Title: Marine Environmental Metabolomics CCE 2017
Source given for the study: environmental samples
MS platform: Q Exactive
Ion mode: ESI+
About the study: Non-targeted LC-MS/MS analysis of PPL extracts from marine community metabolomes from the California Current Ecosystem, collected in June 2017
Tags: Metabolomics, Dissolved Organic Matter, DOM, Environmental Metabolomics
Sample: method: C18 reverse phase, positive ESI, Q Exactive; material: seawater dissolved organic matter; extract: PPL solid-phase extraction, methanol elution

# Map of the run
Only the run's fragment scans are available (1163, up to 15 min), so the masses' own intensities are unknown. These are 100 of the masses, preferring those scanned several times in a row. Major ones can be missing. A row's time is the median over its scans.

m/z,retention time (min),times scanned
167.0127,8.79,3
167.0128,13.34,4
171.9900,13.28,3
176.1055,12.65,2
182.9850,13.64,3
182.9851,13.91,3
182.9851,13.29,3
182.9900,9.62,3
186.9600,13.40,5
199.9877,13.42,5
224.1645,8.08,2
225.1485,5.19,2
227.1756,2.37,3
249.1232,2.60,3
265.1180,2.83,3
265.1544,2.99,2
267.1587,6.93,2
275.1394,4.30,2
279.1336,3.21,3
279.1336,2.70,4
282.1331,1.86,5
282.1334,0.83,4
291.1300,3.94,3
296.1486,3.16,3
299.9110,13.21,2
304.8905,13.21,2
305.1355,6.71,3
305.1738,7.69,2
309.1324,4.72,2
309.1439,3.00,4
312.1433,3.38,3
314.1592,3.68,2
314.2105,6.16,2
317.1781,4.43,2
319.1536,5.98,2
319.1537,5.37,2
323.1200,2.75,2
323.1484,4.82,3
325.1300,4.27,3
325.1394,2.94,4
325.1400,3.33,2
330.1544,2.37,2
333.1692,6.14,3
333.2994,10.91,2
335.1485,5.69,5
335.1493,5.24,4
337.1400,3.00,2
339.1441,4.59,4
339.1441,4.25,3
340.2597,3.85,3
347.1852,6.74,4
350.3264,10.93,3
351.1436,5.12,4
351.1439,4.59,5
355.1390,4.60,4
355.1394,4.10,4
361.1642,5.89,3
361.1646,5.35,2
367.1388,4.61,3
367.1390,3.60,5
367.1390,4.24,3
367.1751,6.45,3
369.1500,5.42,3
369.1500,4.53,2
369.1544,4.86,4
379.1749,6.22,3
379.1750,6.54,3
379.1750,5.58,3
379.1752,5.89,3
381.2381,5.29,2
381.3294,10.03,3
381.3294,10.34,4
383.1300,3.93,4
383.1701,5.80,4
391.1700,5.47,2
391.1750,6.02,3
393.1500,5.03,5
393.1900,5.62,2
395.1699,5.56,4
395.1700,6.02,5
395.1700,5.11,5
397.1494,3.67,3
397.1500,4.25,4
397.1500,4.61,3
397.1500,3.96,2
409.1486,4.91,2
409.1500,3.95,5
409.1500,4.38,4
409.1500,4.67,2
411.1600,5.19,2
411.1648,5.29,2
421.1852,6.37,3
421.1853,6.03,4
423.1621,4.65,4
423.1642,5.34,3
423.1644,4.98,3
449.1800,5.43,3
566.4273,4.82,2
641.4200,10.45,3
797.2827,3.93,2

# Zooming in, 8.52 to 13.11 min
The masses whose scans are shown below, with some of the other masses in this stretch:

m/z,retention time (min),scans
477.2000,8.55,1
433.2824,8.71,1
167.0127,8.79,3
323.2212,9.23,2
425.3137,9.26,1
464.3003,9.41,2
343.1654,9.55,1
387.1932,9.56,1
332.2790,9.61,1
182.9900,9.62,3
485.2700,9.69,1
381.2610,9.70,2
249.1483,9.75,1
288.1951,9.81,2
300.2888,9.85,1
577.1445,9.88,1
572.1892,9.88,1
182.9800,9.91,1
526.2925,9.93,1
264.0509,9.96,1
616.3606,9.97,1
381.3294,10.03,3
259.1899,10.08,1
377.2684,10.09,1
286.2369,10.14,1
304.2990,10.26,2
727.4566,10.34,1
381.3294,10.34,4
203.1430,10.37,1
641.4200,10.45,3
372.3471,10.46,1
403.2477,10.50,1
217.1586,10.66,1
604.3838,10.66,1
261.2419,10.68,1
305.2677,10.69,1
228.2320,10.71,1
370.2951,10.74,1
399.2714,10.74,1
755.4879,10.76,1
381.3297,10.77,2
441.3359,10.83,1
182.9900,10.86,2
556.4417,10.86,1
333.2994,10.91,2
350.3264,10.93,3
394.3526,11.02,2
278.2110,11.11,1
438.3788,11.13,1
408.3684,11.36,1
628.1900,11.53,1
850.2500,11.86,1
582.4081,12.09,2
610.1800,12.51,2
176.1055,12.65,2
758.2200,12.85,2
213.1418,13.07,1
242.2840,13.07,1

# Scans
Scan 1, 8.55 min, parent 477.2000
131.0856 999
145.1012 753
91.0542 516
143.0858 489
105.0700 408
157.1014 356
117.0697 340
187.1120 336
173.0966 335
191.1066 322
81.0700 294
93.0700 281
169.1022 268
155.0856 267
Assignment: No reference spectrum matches. No confident formula. By mass alone: 157.1014 C12H13+, 155.0856 C12H11+, 143.0858 C11H11+, 131.0856 C10H11+, 117.0697 C9H9+, 105.0700 C8H9+, 93.0700 C7H9+, 91.0542 C7H7+, 81.0700 C6H9+.

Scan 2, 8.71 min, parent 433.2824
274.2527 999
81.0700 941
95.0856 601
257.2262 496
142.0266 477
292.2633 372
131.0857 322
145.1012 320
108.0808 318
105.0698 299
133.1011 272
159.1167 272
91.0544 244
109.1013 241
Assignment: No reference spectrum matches. No confident formula. Losses from the precursor: C2H8NO4P to 292.2633. By mass alone: 159.1167 C12H15+, 133.1011 C10H13+, 131.0857 C10H11+, 109.1013 C8H13+, 108.0808 C7H10N+, 105.0698 C8H9+, 95.0856 C7H11+, 91.0544 C7H7+, 81.0700 C6H9+.

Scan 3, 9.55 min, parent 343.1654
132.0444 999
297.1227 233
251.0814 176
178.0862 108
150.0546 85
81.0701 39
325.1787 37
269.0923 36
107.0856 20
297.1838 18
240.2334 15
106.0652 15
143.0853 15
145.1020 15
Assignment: [M+H]+ of C19H22N2O4; a weak lead is CCOC(=O)Nc1ccccc1Cc1ccccc1NC(=O)OCC or something close to it. (p = 0.52). Class: Benzene and substituted derivatives.
Chance of each structure for C19H22N2O4 [M+H]+: CCOC(=O)Nc1ccccc1Cc1ccccc1NC(=O)OCC, p=32% | CCOC(=O)Nc1ccc(Cc2ccc(NC(=O)OCC)cc2)cc1, p=26% | CCOC(=O)Nc1ccc(Cc2ccccc2NC(=O)OCC)cc1, p=6% | other, p=36%
Assigned peaks: m/z 297.1227 C17H17N2O3+ | m/z 178.0862 C10H12NO2+ | m/z 150.0546 C8H8NO2+ | m/z 132.0444 C8H6NO+

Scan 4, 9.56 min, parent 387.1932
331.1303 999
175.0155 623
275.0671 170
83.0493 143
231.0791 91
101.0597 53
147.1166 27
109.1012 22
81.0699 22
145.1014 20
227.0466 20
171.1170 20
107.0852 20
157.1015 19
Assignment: Ion formula probably C21H27N2O5+.

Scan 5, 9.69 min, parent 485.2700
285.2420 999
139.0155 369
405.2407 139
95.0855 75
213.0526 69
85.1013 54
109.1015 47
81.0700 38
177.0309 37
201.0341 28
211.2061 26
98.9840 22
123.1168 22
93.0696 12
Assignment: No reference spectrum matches. No confident formula. By mass alone: 95.0855 C7H11+, 85.1013 C6H13+.

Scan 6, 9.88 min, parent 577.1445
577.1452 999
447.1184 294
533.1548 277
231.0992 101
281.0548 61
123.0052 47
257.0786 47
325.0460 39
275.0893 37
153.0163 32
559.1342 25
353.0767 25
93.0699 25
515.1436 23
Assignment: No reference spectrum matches. Tentative formulas, best first: C26H31ClNaO11+, score 0.35. Losses from the precursor: CO2 to 533.1548. By mass alone: 93.0699 C7H9+.

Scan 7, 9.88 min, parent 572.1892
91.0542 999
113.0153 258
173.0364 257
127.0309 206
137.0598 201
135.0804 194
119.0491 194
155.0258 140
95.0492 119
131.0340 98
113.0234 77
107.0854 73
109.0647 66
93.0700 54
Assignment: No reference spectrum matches. Tentative formulas, best first: C25H35NO12P+, score 0.29. By mass alone: 135.0804 C9H11O+, 131.0340 C5H7O4+, 113.0234 C5H5O3+, 109.0647 C7H9O+, 107.0854 C8H11+, 95.0492 C6H7O+, 93.0700 C7H9+, 91.0542 C7H7+.

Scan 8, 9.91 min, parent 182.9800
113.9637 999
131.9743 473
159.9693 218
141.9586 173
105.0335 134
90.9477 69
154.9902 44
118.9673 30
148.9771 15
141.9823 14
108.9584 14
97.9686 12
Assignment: Reads as inorganic or metal-containing ion. (p = 0.80)

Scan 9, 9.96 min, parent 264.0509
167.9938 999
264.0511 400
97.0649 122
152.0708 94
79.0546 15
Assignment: C13H14NOS2+; most likely C13H13NOS2 as [M+H]+. No structure assigned. (p = 0.82).
Chance of each structure for C13H13NOS2 [M+H]+: 2-(1,3-benzothiazol-2-ylsulfanyl)cyclohexan-1-one, O=C1CCCCC1Sc1nc2ccccc2s1, p=45% | 2-(1,3-benzothiazol-2-ylsulfanyl)-2-methylcyclopentan-1-one, CC1(Sc2nc3ccccc3s2)CCCC1=O, p=6% | other, p=49%
Assigned peaks: m/z 264.0511 precursor | m/z 167.9938 C7H6NS2+ | m/z 97.0649 C6H9O+

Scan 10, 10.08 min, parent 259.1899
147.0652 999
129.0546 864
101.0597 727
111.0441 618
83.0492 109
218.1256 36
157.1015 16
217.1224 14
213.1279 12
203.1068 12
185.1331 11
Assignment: Likely Mono(2-ethylhexyl) adipate, CCCCC(CC)COC(=O)CCCCC(=O)O or a close isomer (C14H26O4, [M+H]+). (p = 0.81).
Chance of each structure for C14H26O4 [M+H]+: Mono(2-ethylhexyl) adipate, CCCCC(CC)COC(=O)CCCCC(=O)O, p=40% | Diisobutyl adipate, CC(C)COC(=O)CCCCC(=O)OCC(C)C, p=4% | other, p=56%
Assigned peaks: m/z 147.0652 C6H11O4+ | m/z 129.0546 C6H9O3+ | m/z 111.0441 C6H7O2+ | m/z 101.0597 C5H9O2+ | m/z 83.0492 C5H7O+

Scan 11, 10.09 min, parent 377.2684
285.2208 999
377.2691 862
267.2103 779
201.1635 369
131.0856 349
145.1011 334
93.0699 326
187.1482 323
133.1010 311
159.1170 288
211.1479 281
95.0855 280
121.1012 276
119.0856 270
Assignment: Probably MG 20:5, C23H36O4, as [M+H]+. (p = 0.81).
Assigned peaks: m/z 377.2691 precursor | m/z 285.2208 C20H29O+ | m/z 267.2103 C20H27+ | m/z 201.1635 C15H21+ | m/z 187.1482 C14H19+ | m/z 159.1170 C12H15+ | m/z 133.1010 C10H13+ | m/z 131.0856 C10H11+ | m/z 121.1012 C9H13+ | m/z 119.0856 C9H11+ | m/z 95.0855 C7H11+ | m/z 93.0699 C7H9+

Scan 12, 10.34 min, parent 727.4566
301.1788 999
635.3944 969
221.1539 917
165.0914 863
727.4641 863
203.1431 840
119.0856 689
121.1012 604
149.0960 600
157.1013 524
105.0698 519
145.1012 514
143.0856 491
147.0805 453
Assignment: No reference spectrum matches. Tentative formulas, best first: C46H63O7+, score 0.66. Top candidate: [M+H]+ of C46H62O7. Assuming C46H63O7+: fragment formulas: 635.3944 C39H55O7+, 301.1788 C19H25O3+, 221.1539 C14H21O2+, 203.1431 C14H19O+, 165.0914 C10H13O2+, 157.1013 C12H13+, 149.0960 C10H13O+, 147.0805 C10H11O+, 143.0856 C11H11+, 121.1012 C9H13+, 119.0856 C9H11+, 105.0698 C8H9+.

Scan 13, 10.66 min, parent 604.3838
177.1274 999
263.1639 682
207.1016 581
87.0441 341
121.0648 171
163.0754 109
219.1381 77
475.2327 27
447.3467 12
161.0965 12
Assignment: Likely Cc1cc(CCC(=O)OCCOCCOCCOC(=O)CCc2cc(C)c(O)c(C(C)(C)C)c2)cc(C(C)(C)C)c1O (C34H50O8, [M+NH4]+). (p = 0.85). Class: Benzene and substituted derivatives.
Chance of each structure for C34H50O8 [M+NH4]+: Cc1cc(CCC(=O)OCCOCCOCCOC(=O)CCc2cc(C)c(O)c(C(C)(C)C)c2)cc(C(C)(C)C)c1O, p=85% | other, p=15%
Assigned peaks: m/z 263.1639 C16H23O3+ from *CCOC(=O)CCc1cc(C)c(O)c(C(C)(C)C)c1 | m/z 219.1381 C14H19O2+ from *C(=O)CCc1cc(C)c(O)c(C(C)(C)C)c1 | m/z 207.1016 C12H15O3+ | m/z 177.1274 C12H17O+ from *Cc1cc(C)c(O)c(C(C)(C)C)c1 | m/z 163.0754 C10H11O2+ | m/z 121.0648 C8H9O+ | m/z 87.0441 C4H7O2+

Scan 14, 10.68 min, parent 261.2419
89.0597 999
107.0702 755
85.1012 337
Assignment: Likely 2-(2-undecoxyethoxy)ethanol, CCCCCCCCCCCOCCOCCO or a close isomer (C15H32O3, [M+H]+). (p = 0.72).
Assigned peaks: m/z 107.0702 C4H11O3+ | m/z 85.1012 C6H13+

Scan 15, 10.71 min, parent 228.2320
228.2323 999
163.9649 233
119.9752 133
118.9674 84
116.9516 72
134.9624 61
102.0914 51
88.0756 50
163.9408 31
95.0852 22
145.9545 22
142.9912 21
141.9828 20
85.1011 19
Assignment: Ion formula C14H30NO+; adduct and structure open.

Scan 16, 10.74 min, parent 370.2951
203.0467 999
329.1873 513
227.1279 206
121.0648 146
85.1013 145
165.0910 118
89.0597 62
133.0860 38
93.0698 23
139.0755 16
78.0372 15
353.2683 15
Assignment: C21H40NO4+; most likely C21H36O4 as [M+NH4]+. No structure assigned. Some main peaks are unassigned, so the spectrum may be mixed.

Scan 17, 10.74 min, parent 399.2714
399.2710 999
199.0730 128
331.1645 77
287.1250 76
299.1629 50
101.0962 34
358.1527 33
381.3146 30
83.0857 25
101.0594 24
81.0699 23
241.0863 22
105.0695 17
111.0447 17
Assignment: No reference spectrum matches. No confident formula. By mass alone: 105.0695 C8H9+, 101.0962 C6H13O+, 101.0594 C5H9O2+, 83.0857 C6H11+, 81.0699 C6H9+.

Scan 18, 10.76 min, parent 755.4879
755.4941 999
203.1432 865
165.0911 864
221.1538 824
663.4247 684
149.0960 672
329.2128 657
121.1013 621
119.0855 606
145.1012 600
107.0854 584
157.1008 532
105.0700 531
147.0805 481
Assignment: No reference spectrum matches. Tentative formulas, best first: C48H67O7+, score 0.66. Top candidate: [M+H]+ of C48H66O7. Assuming C48H67O7+: assigned product ions: 663.4247 C41H59O7+, 221.1538 C14H21O2+, 203.1432 C14H19O+, 165.0911 C10H13O2+, 157.1008 C12H13+, 149.0960 C10H13O+, 147.0805 C10H11O+, 121.1013 C9H13+, 119.0855 C9H11+, 107.0854 C8H11+, 105.0700 C8H9+.

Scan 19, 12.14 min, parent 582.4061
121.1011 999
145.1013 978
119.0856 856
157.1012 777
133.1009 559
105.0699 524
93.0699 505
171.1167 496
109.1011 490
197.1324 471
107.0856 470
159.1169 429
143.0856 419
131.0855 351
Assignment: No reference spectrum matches. No confident formula. By mass alone: 171.1167 C13H15+, 159.1169 C12H15+, 157.1012 C12H13+, 143.0856 C11H11+, 133.1009 C10H13+, 131.0855 C10H11+, 121.1011 C9H13+, 119.0856 C9H11+, 109.1011 C8H13+, 107.0856 C8H11+, 105.0699 C8H9+, 93.0699 C7H9+.

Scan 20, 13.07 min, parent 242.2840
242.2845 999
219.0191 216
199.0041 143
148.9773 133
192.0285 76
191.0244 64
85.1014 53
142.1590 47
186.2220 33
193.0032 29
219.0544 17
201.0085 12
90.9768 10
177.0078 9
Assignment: Ion formula C16H36N+; adduct and structure open. This scan alone may not settle the call.

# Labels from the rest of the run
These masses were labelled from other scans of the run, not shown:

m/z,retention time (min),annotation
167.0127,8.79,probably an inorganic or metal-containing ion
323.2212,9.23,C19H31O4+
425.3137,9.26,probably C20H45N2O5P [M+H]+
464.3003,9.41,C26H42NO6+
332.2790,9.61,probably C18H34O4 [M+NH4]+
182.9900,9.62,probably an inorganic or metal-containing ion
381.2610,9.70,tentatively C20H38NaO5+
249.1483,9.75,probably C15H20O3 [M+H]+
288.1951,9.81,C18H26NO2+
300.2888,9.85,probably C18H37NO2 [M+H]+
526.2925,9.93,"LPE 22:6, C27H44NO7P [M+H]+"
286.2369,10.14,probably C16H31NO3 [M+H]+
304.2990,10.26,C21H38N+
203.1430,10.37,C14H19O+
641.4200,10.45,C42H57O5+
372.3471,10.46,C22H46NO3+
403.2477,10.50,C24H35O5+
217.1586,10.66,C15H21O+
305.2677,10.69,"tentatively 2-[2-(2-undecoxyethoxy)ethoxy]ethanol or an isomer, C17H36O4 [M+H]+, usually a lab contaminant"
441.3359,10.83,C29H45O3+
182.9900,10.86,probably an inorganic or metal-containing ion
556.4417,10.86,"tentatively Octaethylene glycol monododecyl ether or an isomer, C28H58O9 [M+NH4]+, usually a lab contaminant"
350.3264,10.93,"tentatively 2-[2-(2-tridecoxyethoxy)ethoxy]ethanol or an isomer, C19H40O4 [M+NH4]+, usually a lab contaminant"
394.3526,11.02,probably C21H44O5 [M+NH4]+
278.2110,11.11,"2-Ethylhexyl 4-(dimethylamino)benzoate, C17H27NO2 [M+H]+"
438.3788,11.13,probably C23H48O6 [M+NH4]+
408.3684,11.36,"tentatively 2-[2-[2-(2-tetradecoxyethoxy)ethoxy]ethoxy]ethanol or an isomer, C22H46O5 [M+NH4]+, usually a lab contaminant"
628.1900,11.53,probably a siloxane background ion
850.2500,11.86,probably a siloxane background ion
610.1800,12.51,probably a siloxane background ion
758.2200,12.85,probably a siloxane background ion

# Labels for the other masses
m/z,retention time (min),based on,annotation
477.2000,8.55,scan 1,unknown
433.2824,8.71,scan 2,unknown
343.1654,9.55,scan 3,"tentatively CCOC(=O)Nc1ccccc1Cc1ccccc1NC(=O)OCC or an isomer, C19H22N2O4 [M+H]+, usually a lab contaminant"
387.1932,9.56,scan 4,tentatively C21H27N2O5+
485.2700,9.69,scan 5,unknown
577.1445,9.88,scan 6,unknown
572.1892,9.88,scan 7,unknown
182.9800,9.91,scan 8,probably an inorganic or metal-containing ion
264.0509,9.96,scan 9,probably C13H13NOS2 [M+H]+
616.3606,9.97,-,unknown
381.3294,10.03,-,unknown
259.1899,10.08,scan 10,"likely Mono(2-ethylhexyl) adipate or an isomer, C14H26O4 [M+H]+, usually a lab contaminant"
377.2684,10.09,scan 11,"likely MG 20:5, C23H36O4 [M+H]+"
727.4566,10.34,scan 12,unknown
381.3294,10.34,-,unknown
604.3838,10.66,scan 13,"likely Cc1cc(CCC(=O)OCCOCCOCCOC(=O)CCc2cc(C)c(O)c(C(C)(C)C)c2)cc(C(C)(C)C)c1O, C34H50O8 [M+NH4]+, usually a lab contaminant"
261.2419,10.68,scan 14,"likely 2-(2-undecoxyethoxy)ethanol or an isomer, C15H32O3 [M+H]+, usually a lab contaminant"
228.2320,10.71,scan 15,probably C14H30NO+
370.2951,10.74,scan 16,"probably C21H36O4 [M+NH4]+ (the spectrum may be mixed), in a PEG-type series, so probably a contaminant"
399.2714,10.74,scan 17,unknown
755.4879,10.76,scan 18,unknown
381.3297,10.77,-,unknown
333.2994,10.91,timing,"probably [M+H]+ of the molecule that gives 350.3264 (tentatively 2-[2-(2-tridecoxyethoxy)ethoxy]ethanol or an isomer), usually a lab contaminant"
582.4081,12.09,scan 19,unknown
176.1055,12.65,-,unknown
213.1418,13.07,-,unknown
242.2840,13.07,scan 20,probably C16H36N+

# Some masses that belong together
- At 10.93 min, 2 masses probably come from one molecule, tentatively 2-[2-(2-tridecoxyethoxy)ethoxy]ethanol or an isomer (C19H40O4), usually a lab contaminant: 350.3264 [M+NH4]+ and 333.2994 [M+H]+.